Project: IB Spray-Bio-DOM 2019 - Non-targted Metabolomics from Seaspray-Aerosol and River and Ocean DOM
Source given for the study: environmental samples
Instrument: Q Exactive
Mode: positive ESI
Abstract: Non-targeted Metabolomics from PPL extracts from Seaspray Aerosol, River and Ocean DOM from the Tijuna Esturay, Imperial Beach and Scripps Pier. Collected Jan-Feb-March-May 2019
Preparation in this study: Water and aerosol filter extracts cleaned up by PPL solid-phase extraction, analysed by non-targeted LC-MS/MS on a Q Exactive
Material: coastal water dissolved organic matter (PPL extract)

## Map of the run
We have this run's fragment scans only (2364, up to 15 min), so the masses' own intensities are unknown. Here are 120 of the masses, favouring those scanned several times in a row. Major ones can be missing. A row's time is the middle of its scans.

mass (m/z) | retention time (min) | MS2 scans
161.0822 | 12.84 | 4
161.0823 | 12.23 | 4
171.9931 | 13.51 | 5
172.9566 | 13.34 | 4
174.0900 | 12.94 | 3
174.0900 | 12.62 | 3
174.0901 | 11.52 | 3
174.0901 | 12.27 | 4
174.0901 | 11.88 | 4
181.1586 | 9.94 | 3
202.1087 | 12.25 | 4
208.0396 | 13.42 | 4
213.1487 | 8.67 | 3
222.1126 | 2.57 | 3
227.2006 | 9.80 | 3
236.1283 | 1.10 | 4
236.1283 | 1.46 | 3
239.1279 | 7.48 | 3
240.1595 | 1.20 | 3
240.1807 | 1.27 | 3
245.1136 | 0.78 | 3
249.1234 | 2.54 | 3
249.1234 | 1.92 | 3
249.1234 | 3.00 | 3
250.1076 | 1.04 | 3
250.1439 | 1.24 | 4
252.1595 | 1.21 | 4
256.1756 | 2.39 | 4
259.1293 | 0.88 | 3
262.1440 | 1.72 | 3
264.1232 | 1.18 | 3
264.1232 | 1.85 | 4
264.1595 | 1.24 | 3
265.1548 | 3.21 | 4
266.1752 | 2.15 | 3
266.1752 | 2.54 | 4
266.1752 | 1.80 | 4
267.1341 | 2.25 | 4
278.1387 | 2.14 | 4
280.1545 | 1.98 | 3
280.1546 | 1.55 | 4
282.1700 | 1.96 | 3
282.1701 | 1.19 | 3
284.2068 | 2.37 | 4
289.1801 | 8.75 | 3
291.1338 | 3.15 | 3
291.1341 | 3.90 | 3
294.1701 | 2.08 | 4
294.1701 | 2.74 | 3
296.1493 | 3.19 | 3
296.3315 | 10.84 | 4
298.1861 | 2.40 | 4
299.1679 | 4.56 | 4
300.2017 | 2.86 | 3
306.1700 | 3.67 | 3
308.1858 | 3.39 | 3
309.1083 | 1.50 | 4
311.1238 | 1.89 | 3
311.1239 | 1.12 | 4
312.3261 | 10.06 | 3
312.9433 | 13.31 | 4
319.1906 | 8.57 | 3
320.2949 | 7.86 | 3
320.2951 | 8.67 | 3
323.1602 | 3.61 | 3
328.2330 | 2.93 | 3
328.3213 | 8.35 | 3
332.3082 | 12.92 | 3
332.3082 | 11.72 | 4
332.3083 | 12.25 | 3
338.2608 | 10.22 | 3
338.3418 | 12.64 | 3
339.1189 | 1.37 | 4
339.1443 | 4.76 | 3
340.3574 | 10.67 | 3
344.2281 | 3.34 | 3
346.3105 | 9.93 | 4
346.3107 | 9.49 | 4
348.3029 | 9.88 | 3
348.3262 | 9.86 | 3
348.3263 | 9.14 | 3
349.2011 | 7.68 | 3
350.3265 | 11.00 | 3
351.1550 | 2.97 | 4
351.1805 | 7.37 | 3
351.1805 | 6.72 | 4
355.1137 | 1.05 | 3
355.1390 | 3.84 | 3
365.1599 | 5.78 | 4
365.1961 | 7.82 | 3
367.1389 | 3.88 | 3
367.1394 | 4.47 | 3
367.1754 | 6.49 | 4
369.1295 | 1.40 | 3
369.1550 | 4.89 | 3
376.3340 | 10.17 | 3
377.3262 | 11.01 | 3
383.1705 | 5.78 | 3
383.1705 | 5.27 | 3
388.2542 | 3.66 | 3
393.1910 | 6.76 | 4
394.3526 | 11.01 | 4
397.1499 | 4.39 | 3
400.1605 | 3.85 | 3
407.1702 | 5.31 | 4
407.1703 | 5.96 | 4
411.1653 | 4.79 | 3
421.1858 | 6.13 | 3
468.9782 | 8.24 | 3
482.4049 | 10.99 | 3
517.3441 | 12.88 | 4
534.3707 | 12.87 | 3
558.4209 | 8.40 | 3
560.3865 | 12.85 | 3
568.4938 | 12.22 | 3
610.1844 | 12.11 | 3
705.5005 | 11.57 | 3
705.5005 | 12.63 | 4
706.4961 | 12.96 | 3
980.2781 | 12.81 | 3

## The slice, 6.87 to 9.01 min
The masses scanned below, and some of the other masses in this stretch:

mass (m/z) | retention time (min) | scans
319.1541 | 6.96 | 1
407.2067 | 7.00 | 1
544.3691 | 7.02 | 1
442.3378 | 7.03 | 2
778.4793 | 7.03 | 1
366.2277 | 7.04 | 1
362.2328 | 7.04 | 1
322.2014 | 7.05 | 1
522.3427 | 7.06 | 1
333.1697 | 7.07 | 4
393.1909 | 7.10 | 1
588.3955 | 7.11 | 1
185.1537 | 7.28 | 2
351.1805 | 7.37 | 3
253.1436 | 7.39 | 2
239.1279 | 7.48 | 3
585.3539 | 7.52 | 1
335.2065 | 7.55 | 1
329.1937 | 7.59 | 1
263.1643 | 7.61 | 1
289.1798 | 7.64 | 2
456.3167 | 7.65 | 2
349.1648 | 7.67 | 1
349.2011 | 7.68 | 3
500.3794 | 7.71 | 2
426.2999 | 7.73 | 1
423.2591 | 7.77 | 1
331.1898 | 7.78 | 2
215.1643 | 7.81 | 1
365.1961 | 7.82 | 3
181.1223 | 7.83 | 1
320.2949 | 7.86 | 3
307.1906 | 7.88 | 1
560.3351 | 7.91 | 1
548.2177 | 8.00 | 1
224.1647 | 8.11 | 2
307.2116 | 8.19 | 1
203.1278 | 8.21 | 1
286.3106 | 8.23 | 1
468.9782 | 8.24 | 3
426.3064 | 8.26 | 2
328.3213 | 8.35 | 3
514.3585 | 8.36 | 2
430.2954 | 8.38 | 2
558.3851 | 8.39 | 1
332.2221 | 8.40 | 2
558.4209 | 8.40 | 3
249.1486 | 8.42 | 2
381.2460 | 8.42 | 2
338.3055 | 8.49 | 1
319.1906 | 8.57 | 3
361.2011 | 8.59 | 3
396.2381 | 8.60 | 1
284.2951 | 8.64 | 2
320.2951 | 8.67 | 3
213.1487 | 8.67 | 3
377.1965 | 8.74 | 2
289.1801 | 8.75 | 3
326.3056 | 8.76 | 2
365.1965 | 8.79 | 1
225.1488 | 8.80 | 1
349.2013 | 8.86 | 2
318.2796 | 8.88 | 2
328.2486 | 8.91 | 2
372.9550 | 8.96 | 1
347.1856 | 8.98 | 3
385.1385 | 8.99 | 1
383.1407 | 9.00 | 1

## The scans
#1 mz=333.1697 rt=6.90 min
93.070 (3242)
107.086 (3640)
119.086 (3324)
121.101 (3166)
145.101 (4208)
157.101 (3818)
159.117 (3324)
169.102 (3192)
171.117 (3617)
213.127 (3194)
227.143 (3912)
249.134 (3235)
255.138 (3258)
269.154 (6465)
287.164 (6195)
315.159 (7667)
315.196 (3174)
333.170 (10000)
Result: The ion is C19H25O5+. Estimated probability 1.00.
Annotated peaks:
93.070 C7H9+
107.086 C8H11+
119.086 C9H11+
121.101 C9H13+
145.101 C11H13+ loss of C8H12O5
157.101 C12H13+ loss of C7H12O5
159.117 C12H15+ loss of C7H10O5
169.102 C13H13+ loss of C6H12O5
171.117 C13H15+ loss of C6H10O5
213.127 C15H17O+ loss of C4H8O4
227.143 C16H19O+ loss of C3H6O4
255.138 C17H19O2+ loss of C2H6O3
269.154 C18H21O2+ loss of CH2O2 + H2O
287.164 C18H23O3+ loss of CH2O2
315.159 C19H23O4+ loss of H2O
333.170 C19H25O5+ precursor

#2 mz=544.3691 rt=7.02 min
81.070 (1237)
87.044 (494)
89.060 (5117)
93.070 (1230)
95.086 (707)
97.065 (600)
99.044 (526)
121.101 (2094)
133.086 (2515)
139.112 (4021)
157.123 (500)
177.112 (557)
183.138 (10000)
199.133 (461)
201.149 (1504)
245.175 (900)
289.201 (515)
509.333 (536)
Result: C25H54NO11+; most likely C25H50O11 as [M+NH4]+. No structure assigned. Estimated probability 0.99.
Annotated peaks:
81.070 C6H9+
87.044 C4H7O2+
89.060 C4H9O2+
93.070 C7H9+
95.086 C7H11+
97.065 C6H9O+
99.044 C5H7O2+
121.101 C9H13+
133.086 C6H13O3+
139.112 C9H15O+
157.123 C9H17O2+
177.112 C8H17O4+
183.138 C11H19O2+
199.133 C11H19O3+
201.149 C11H21O3+
245.175 C13H25O4+
289.201 C15H29O5+
509.333 C25H49O10+ loss of H2O + NH3

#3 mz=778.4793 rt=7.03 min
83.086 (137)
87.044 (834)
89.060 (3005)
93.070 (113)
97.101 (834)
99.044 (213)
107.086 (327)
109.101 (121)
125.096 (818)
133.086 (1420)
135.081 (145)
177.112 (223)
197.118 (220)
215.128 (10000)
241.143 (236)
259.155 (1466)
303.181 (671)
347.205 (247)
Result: C35H72NO17+; most likely C35H68O17 as [M+NH4]+. No structure assigned. Estimated probability 0.99.
Candidates for C35H68O17 [M+NH4]+, with the chance of each:
O=C(O)CCCCCCCC(=O)OCCOCCOCCOCCOCCOCCOCCOCCOCCOCCOCCOCCOCCO (in silico) (0.22)
none of these (0.78)
Annotated peaks:
87.044 C4H7O2+
89.060 C4H9O2+
97.101 C7H13+
125.096 C8H13O+
133.086 C6H13O3+
215.128 C11H19O4+
259.155 C13H23O5+
303.181 C15H27O6+

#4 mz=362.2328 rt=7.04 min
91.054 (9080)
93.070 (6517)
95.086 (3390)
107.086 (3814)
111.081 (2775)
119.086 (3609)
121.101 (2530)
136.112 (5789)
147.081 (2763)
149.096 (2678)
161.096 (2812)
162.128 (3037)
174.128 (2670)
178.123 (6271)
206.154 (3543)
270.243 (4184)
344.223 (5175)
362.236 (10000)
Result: The ion is C21H32NO4+. Estimated probability 0.99.
Annotated peaks:
91.054 C7H7+
93.070 C7H9+
95.086 C7H11+
107.086 C8H11+
111.081 C7H11O+
119.086 C9H11+
121.101 C9H13+
136.112 C9H14N+
147.081 C10H11O+
149.096 C10H13O+
161.096 C11H13O+
162.128 C11H16N+
174.128 C12H16N+ loss of C9H16O4
178.123 C11H16NO+ loss of C10H16O3
206.154 C13H20NO+ loss of C8H12O3
344.223 C21H30NO3+ loss of H2O
362.236 C21H32NO4+ precursor

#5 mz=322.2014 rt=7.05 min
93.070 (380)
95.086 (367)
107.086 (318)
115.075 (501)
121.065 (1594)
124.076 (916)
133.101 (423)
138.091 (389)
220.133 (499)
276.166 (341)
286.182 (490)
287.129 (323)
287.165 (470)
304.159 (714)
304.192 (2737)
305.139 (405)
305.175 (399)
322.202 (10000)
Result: The ion is C18H28NO4+. Estimated probability 0.98.
Annotated peaks:
93.070 C7H9+
95.086 C7H11+
107.086 C8H11+
115.075 C6H11O2+
121.065 C8H9O+
124.076 C7H10NO+ loss of C11H18O3
133.101 C10H13+ loss of C8H15NO4
138.091 C8H12NO+ loss of C10H16O3
220.133 C13H18NO2+ loss of C5H10O2
287.165 C18H23O3+ loss of H2O + NH3
304.192 C18H26NO3+ loss of H2O
305.175 C18H25O4+ loss of NH3
322.202 C18H28NO4+ precursor

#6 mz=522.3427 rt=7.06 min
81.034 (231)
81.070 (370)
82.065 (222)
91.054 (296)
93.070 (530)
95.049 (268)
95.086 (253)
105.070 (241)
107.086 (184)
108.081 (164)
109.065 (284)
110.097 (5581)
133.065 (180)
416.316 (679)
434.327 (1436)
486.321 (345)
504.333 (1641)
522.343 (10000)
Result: The ion is C29H48NO7+. Estimated probability 0.99.
Annotated peaks:
81.034 C5H5O+
81.070 C6H9+
91.054 C7H7+
93.070 C7H9+
95.049 C6H7O+
95.086 C7H11+
105.070 C8H9+
109.065 C7H9O+
110.097 C7H12N+
416.316 C26H42NO3+ loss of C3H6O4
434.327 C26H44NO4+ loss of C3H4O3
486.321 C29H44NO5+ loss of 2 H2O
504.333 C29H46NO6+ loss of H2O
522.343 C29H48NO7+ precursor

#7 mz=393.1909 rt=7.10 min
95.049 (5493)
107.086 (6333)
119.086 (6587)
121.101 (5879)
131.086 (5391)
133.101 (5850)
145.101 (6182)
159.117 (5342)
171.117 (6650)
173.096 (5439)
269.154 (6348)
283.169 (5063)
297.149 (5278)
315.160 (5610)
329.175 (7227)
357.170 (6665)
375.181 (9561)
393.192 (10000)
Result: C21H29O7+; most likely C21H28O7 as [M+H]+. No structure assigned. Estimated probability 0.86. Likely class: Prenol lipids.
Annotated peaks:
95.049 C6H7O+
107.086 C8H11+
119.086 C9H11+
121.101 C9H13+
131.086 C10H11+
133.101 C10H13+
145.101 C11H13+
159.117 C12H15+
171.117 C13H15+
173.096 C12H13O+
269.154 C18H21O2+ loss of C3H8O5
283.169 C19H23O2+ loss of C2H6O5
297.149 C19H21O3+
315.160 C19H23O4+ loss of C2H6O3
329.175 C20H25O4+ loss of CH2O2 + H2O
357.170 C21H25O5+ loss of 2 H2O
375.181 C21H27O6+ loss of H2O
393.192 C21H29O7+ precursor

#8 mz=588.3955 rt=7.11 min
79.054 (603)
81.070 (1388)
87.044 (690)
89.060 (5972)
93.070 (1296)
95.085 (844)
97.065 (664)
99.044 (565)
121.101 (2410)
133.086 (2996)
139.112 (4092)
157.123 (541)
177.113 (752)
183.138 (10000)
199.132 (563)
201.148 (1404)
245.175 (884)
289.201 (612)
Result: C27H58NO12+; most likely C27H54O12 as [M+NH4]+. No structure assigned. Estimated probability 0.99.
Annotated peaks:
79.054 C6H7+
81.070 C6H9+
87.044 C4H7O2+
89.060 C4H9O2+
93.070 C7H9+
95.085 C7H11+
97.065 C6H9O+
99.044 C5H7O2+
121.101 C9H13+
133.086 C6H13O3+
139.112 C9H15O+
157.123 C9H17O2+
177.113 C8H17O4+
183.138 C11H19O2+
199.132 C11H19O3+
201.148 C11H21O3+
245.175 C13H25O4+
289.201 C15H29O5+

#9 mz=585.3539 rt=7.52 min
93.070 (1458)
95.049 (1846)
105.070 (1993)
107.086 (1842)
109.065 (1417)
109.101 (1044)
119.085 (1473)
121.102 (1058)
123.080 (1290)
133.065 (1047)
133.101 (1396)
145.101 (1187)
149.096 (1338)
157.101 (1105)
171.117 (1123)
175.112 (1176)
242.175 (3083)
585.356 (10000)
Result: C33H49N2O7+; most likely C33H48N2O7 as [M+H]+. No structure assigned. A better scan would help confirm this. Estimated probability 0.79.
Annotated peaks:
93.070 C7H9+
95.049 C6H7O+
105.070 C8H9+
107.086 C8H11+
109.065 C7H9O+
109.101 C8H13+
119.085 C9H11+
121.102 C9H13+
123.080 C8H11O+
133.065 C9H9O+
133.101 C10H13+
145.101 C11H13+
149.096 C10H13O+
157.101 C12H13+
171.117 C13H15+
175.112 C12H15O+
242.175 C13H24NO3+
585.356 C33H49N2O7+ precursor

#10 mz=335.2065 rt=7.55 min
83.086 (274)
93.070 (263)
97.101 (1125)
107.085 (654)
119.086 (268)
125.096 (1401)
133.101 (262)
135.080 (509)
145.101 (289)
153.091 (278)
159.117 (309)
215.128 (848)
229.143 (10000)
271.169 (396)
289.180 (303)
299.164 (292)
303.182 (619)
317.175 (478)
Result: Tentatively O=C(O)CCCCCCCCC(=O)OCCOCCOCCO or a related isomer (C16H30O7, [M+H]+). Estimated probability 0.51.
Annotated peaks:
97.101 C7H13+
107.085 C8H11+
125.096 C8H13O+
135.080 C9H11O+
215.128 C11H19O4+ loss of C5H12O3
229.143 C12H21O4+ loss of C4H10O3

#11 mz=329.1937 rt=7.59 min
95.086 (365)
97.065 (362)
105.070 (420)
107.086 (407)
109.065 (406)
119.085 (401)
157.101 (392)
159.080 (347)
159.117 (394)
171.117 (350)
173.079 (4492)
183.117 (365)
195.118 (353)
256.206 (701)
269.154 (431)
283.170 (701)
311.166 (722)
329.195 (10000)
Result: C15H30NaO6+; most likely C15H30O6 as [M+Na]+. No structure assigned. This ion alone may not settle the call. Estimated probability 0.93.
Annotated peaks:
95.086 C7H11+
97.065 C6H9O+
105.070 C8H9+
107.086 C8H11+
109.065 C7H9O+
119.085 C9H11+
157.101 C12H13+
159.080 C11H11O+
159.117 C12H15+
171.117 C13H15+
173.079 C6H14NaO4+ loss of C9H16O2
329.195 C15H30NaO6+ precursor

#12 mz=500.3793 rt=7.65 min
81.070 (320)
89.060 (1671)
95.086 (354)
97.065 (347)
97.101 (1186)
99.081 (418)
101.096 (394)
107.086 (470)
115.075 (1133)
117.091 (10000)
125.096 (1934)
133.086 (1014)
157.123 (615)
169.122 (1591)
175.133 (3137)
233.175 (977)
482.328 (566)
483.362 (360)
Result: Likely PPG (8), CC(O)COC(C)COC(C)COC(C)COC(C)COC(C)COC(C)COC(C)CO or a close isomer (C24H50O9, [M+NH4]+). Estimated probability 0.75. Likely class: Organooxygen compounds.
Candidates for C24H50O9 [M+NH4]+, with the chance of each:
PPG (8), CC(O)COC(C)COC(C)COC(C)COC(C)COC(C)COC(C)COC(C)CO (0.40)
CC(O)COC(C)COC(C)COC(C)COCC(C)OCC(C)OCC(C)OCC(C)O (0.11)
OCCCOCCCOCCCOCCCOCCCOCCCOCCCOCCCO (0.07)
none of these (0.42)
Annotated peaks:
89.060 C4H9O2+
97.101 C7H13+
99.081 C6H11O+
107.086 C8H11+
115.075 C6H11O2+
117.091 C6H13O2+
125.096 C8H13O+
133.086 C6H13O3+
157.123 C9H17O2+
169.122 C10H17O2+
175.133 C9H19O3+
233.175 C12H25O4+

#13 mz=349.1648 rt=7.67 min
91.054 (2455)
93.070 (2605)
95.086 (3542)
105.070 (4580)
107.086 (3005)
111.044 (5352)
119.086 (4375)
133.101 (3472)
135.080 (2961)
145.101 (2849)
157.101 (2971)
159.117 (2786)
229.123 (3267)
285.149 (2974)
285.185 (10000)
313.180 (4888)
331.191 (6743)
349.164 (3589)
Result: The ion is C19H25O6+. May be an in-source fragment. Estimated probability 1.00.
Annotated peaks:
91.054 C7H7+
93.070 C7H9+
95.086 C7H11+
105.070 C8H9+
107.086 C8H11+
111.044 C6H7O2+
119.086 C9H11+
133.101 C10H13+
135.080 C9H11O+
145.101 C11H13+
157.101 C12H13+ loss of C7H12O6
159.117 C12H15+ loss of C7H10O6
229.123 C15H17O2+ loss of C4H8O4
285.149 C18H21O3+ loss of CH2O2 + H2O
349.164 C19H25O6+ precursor

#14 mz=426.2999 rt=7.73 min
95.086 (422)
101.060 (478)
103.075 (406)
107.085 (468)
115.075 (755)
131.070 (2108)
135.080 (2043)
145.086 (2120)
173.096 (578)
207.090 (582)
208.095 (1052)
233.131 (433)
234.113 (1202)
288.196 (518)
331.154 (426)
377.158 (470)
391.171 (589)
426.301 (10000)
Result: Ion formula probably C27H40NO3+. A better scan would help confirm this. Estimated probability 0.80.
Annotated peaks:
95.086 C7H11+
101.060 C5H9O2+
103.075 C5H11O2+
107.085 C8H11+
115.075 C6H11O2+
131.070 C6H11O3+
135.080 C9H11O+
145.086 C7H13O3+
173.096 C12H13O+
234.113 C13H16NO3+ loss of C14H24
288.196 C18H26NO2+ loss of C9H14O
426.301 C27H40NO3+ precursor

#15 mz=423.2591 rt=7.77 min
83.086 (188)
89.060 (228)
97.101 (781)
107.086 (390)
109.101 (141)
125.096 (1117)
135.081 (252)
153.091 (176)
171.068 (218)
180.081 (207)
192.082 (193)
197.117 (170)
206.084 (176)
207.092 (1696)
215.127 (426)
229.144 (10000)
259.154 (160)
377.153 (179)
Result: Ion formula probably C20H39O9+. Estimated probability 0.52.
Annotated peaks:
97.101 C7H13+
125.096 C8H13O+
215.127 C11H19O4+
229.144 C12H21O4+ loss of C8H18O5

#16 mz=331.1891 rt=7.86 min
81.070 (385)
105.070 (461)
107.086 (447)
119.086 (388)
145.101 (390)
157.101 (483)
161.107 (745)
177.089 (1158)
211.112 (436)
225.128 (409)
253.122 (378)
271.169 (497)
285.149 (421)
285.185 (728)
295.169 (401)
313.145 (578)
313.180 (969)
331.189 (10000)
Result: Mass differences fit C2H4O2 to 271.169. By mass alone: 161.107 C10H13N2+, 157.101 C12H13+, 145.101 C11H13+, 119.086 C9H11+, 107.086 C8H11+, 105.070 C8H9+, 81.070 C6H9+.

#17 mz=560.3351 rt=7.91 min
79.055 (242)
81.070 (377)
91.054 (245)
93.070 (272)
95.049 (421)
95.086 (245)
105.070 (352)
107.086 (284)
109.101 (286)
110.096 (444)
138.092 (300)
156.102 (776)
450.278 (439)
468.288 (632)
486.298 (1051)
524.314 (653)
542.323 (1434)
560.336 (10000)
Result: Mass differences fit 2 H2O to 524.314. Tentative formulas, best first: C28H51NO8P+, score 0.89; C33H47NNaO5+, score 0.09. The first would be C28H50NO8P as [M+H]+. Under C28H51NO8P+: assigned product ions: 542.323 C28H49NO7P+, 524.314 C28H47NO6P+, 486.298 C25H45NO6P+, 468.288 C25H43NO5P+, 450.278 C25H41NO4P+, 156.102 C8H14NO2+, 138.092 C8H12NO+, 110.096 C7H12N+, 109.101 C8H13+, 107.086 C8H11+, 105.070 C8H9+, 95.086 C7H11+, 95.049 C6H7O+, 93.070 C7H9+, 91.054 C7H7+, 81.070 C6H9+, 79.055 C6H7+.

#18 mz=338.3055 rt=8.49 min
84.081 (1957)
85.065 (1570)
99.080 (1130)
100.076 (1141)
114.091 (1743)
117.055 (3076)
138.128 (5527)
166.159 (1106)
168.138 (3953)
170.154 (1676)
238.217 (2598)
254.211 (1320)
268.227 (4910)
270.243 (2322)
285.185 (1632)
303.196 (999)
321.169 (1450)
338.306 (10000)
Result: The ion is C21H40NO2+. Estimated probability 0.98.
Annotated peaks:
84.081 C5H10N+
85.065 C5H9O+
99.080 C6H11O+
100.076 C5H10NO+
114.091 C6H12NO+
138.128 C9H16N+
166.159 C11H20N+ loss of C10H20O2
168.138 C10H18NO+ loss of C11H22O
170.154 C10H20NO+ loss of C11H20O
238.217 C15H28NO+ loss of C6H12O
254.211 C15H28NO2+ loss of C6H12
268.227 C16H30NO2+ loss of C5H10
270.243 C16H32NO2+ loss of C5H8
338.306 C21H40NO2+ precursor

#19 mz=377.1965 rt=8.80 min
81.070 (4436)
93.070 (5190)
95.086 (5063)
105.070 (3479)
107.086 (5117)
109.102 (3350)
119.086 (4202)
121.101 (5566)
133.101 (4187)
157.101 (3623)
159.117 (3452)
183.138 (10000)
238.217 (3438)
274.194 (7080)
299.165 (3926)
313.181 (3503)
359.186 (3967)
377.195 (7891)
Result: The ion is C21H29O6+. Estimated probability 1.00.
Annotated peaks:
81.070 C6H9+
93.070 C7H9+
95.086 C7H11+
105.070 C8H9+
107.086 C8H11+
109.102 C8H13+
119.086 C9H11+
121.101 C9H13+
133.101 C10H13+
157.101 C12H13+
159.117 C12H15+
183.138 C11H19O2+ loss of C10H10O4
274.194 C18H26O2+•
299.165 C19H23O3+ loss of C2H6O3
313.181 C20H25O3+ loss of CH2O2 + H2O
359.186 C21H27O5+ loss of H2O
377.195 C21H29O6+ precursor

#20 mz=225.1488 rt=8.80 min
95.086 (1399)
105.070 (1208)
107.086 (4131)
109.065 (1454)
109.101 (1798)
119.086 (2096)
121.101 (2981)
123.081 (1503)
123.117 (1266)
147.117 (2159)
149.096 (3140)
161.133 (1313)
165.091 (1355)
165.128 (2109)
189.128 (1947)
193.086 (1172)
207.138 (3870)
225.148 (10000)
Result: C13H21O3+; most likely C13H20O3 as [M+H]+. No structure assigned. Estimated probability 0.80.
Annotated peaks:
95.086 C7H11+ loss of C6H10O3
105.070 C8H9+ loss of C5H12O3
107.086 C8H11+ loss of C5H10O3
109.065 C7H9O+ loss of C6H12O2
109.101 C8H13+ loss of C5H8O3
119.086 C9H11+ loss of C4H10O3
121.101 C9H13+ loss of C4H8O3
123.081 C8H11O+ loss of C5H10O2
123.117 C9H15+ loss of C4H6O3
147.117 C11H15+ loss of C2H6O3
149.096 C10H13O+ loss of C3H8O2
161.133 C12H17+ loss of CH2O2 + H2O
165.091 C10H13O2+ loss of C3H8O
165.128 C11H17O+ loss of C2H4O2
189.128 C13H17O+ loss of 2 H2O
207.138 C13H19O2+ loss of H2O
225.148 C13H21O3+ precursor

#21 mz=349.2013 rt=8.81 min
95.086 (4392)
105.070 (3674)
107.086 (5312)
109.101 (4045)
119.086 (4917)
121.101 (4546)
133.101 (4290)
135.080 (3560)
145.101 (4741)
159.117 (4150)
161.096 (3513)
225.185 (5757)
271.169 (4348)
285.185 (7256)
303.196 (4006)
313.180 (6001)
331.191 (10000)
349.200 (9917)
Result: C20H29O5+; most likely C20H28O5 as [M+H]+. No structure assigned. Estimated probability 0.83.
Candidates for C20H28O5 [M+H]+, with the chance of each:
Tricholomalide A, C=C1COC2C3C(=O)CC(C(C)C)C3(C)CC3OC(=O)CC3(C)C12O (0.19)
none of these (0.81)
Annotated peaks:
95.086 C7H11+
105.070 C8H9+
107.086 C8H11+
109.101 C8H13+
119.086 C9H11+
121.101 C9H13+
133.101 C10H13+
135.080 C9H11O+
145.101 C11H13+
159.117 C12H15+ loss of C8H14O5
161.096 C11H13O+ loss of C9H16O4
225.185 C14H25O2+ loss of C6H4O3
271.169 C18H23O2+ loss of C2H6O3
285.185 C19H25O2+ loss of CH2O2 + H2O
303.196 C19H27O3+ loss of CH2O2
313.180 C20H25O3+ loss of 2 H2O
331.191 C20H27O4+ loss of H2O
349.200 C20H29O5+ precursor

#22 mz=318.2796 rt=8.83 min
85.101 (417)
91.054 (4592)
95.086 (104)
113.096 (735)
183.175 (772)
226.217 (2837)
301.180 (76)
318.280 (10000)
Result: The ion is C21H36NO+. Estimated probability 1.00. Likely class: Benzene and substituted derivatives.
Annotated peaks:
85.101 C6H13+
91.054 C7H7+
113.096 C7H13O+
183.175 C12H23O+ loss of C9H13N
226.217 C14H28NO+ loss of C7H8
318.280 C21H36NO+ precursor

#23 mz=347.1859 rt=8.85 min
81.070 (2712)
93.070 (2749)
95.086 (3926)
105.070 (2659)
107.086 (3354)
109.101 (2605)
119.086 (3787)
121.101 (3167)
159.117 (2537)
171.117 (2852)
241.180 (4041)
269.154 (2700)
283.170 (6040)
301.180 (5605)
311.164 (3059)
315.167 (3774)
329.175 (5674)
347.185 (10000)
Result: The ion is C20H27O5+. Estimated probability 1.00.
Annotated peaks:
81.070 C6H9+
93.070 C7H9+
95.086 C7H11+
105.070 C8H9+
107.086 C8H11+
109.101 C8H13+
119.086 C9H11+
121.101 C9H13+
159.117 C12H15+ loss of C8H12O5
171.117 C13H15+ loss of C7H12O5
269.154 C18H21O2+ loss of C2H6O3
283.170 C19H23O2+ loss of CH2O2 + H2O
301.180 C19H25O3+ loss of CH2O2
311.164 C20H23O3+ loss of 2 H2O
329.175 C20H25O4+ loss of H2O
347.185 C20H27O5+ precursor

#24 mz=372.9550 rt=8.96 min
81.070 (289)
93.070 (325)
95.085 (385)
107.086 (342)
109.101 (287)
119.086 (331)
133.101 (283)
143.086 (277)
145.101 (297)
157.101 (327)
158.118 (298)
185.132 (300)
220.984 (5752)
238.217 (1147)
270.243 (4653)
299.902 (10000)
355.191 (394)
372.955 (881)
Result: C13H15Br2N2O+; most likely C13H14Br2N2O as [M+H]+. No structure assigned. Estimated probability 0.95. Likely class: Indoles and derivatives.
Annotated peaks:
220.984 C10H8BrN+•
299.902 C10H8Br2N+ loss of C3H7NO
372.955 C13H15Br2N2O+ precursor

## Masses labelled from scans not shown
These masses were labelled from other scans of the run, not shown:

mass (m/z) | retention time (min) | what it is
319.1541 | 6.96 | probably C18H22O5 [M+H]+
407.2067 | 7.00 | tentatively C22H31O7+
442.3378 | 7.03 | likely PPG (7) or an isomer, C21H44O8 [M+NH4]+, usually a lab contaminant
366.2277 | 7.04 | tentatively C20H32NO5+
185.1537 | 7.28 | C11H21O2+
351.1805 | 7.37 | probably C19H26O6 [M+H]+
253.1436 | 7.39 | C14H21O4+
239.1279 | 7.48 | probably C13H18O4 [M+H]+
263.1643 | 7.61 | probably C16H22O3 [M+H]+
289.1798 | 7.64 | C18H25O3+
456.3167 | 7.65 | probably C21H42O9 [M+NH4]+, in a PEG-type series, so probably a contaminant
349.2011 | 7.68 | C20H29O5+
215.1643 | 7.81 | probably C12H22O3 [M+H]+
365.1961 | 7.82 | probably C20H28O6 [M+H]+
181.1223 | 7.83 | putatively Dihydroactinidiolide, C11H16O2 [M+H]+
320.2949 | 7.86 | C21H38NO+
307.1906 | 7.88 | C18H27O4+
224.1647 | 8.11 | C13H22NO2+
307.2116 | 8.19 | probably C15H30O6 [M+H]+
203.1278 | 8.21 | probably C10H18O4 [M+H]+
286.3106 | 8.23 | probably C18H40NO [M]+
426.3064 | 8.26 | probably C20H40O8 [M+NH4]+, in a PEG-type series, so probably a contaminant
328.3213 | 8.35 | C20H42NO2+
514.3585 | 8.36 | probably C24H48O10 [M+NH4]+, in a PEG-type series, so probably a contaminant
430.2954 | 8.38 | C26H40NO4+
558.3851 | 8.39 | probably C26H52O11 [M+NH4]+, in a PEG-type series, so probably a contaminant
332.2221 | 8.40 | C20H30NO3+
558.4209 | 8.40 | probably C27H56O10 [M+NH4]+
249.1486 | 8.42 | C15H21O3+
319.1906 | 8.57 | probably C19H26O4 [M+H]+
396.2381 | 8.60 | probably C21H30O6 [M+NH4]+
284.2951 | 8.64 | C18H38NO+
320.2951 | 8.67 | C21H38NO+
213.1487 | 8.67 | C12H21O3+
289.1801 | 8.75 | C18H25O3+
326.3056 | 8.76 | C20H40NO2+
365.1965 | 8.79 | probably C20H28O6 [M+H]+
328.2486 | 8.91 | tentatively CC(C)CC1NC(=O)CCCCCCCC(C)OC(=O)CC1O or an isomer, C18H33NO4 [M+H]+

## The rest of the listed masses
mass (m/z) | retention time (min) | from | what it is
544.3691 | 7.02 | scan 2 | probably C25H50O11 [M+NH4]+, in a PEG-type series, so probably a contaminant
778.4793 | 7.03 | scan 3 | probably C35H68O17 [M+NH4]+, in a PEG-type series, so probably a contaminant
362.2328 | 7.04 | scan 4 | C21H32NO4+
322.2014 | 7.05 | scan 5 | C18H28NO4+
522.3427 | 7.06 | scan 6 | C29H48NO7+
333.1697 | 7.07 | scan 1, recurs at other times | C19H25O5+ (perhaps background, or a peak's tail)
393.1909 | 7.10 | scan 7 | probably C21H28O7 [M+H]+
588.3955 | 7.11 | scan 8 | probably C27H54O12 [M+NH4]+, in a PEG-type series, so probably a contaminant
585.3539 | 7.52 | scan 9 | probably C33H48N2O7 [M+H]+
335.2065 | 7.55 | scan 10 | tentatively O=C(O)CCCCCCCCC(=O)OCCOCCOCCO or an isomer, C16H30O7 [M+H]+, usually a lab contaminant
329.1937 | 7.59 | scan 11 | probably C15H30O6 [M+Na]+
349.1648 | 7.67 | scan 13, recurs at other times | C19H25O6+ (perhaps background, or a peak's tail)
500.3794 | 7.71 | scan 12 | likely PPG (8) or an isomer, C24H50O9 [M+NH4]+, usually a lab contaminant
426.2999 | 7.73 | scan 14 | tentatively C27H40NO3+
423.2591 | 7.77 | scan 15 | tentatively C20H39O9+
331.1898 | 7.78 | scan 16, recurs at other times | unlabelled (perhaps background, or a peak's tail)
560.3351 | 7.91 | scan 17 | unlabelled
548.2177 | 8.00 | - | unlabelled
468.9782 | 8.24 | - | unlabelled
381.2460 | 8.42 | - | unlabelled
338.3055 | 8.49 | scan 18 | C21H40NO2+
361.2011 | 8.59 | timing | probably [M+H-H2O]+ of the molecule that gives 396.2381 (C21H30O6)
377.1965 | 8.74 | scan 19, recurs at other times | C21H29O6+ (perhaps background, or a peak's tail)
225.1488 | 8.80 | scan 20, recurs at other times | probably C13H20O3 [M+H]+ (perhaps background, or a peak's tail)
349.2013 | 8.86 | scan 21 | probably C20H28O5 [M+H]+
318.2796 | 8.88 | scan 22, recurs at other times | C21H36NO+ (perhaps background, or a peak's tail)
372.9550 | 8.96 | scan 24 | probably C13H14Br2N2O [M+H]+
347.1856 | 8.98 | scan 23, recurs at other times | C20H27O5+ (perhaps background, or a peak's tail)
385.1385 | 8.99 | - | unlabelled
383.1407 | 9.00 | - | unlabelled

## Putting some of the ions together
- At 8.60 min, 2 masses probably come from one molecule, C21H30O6: 396.2381 [M+NH4]+ and 361.2011 [M+H-H2O]+.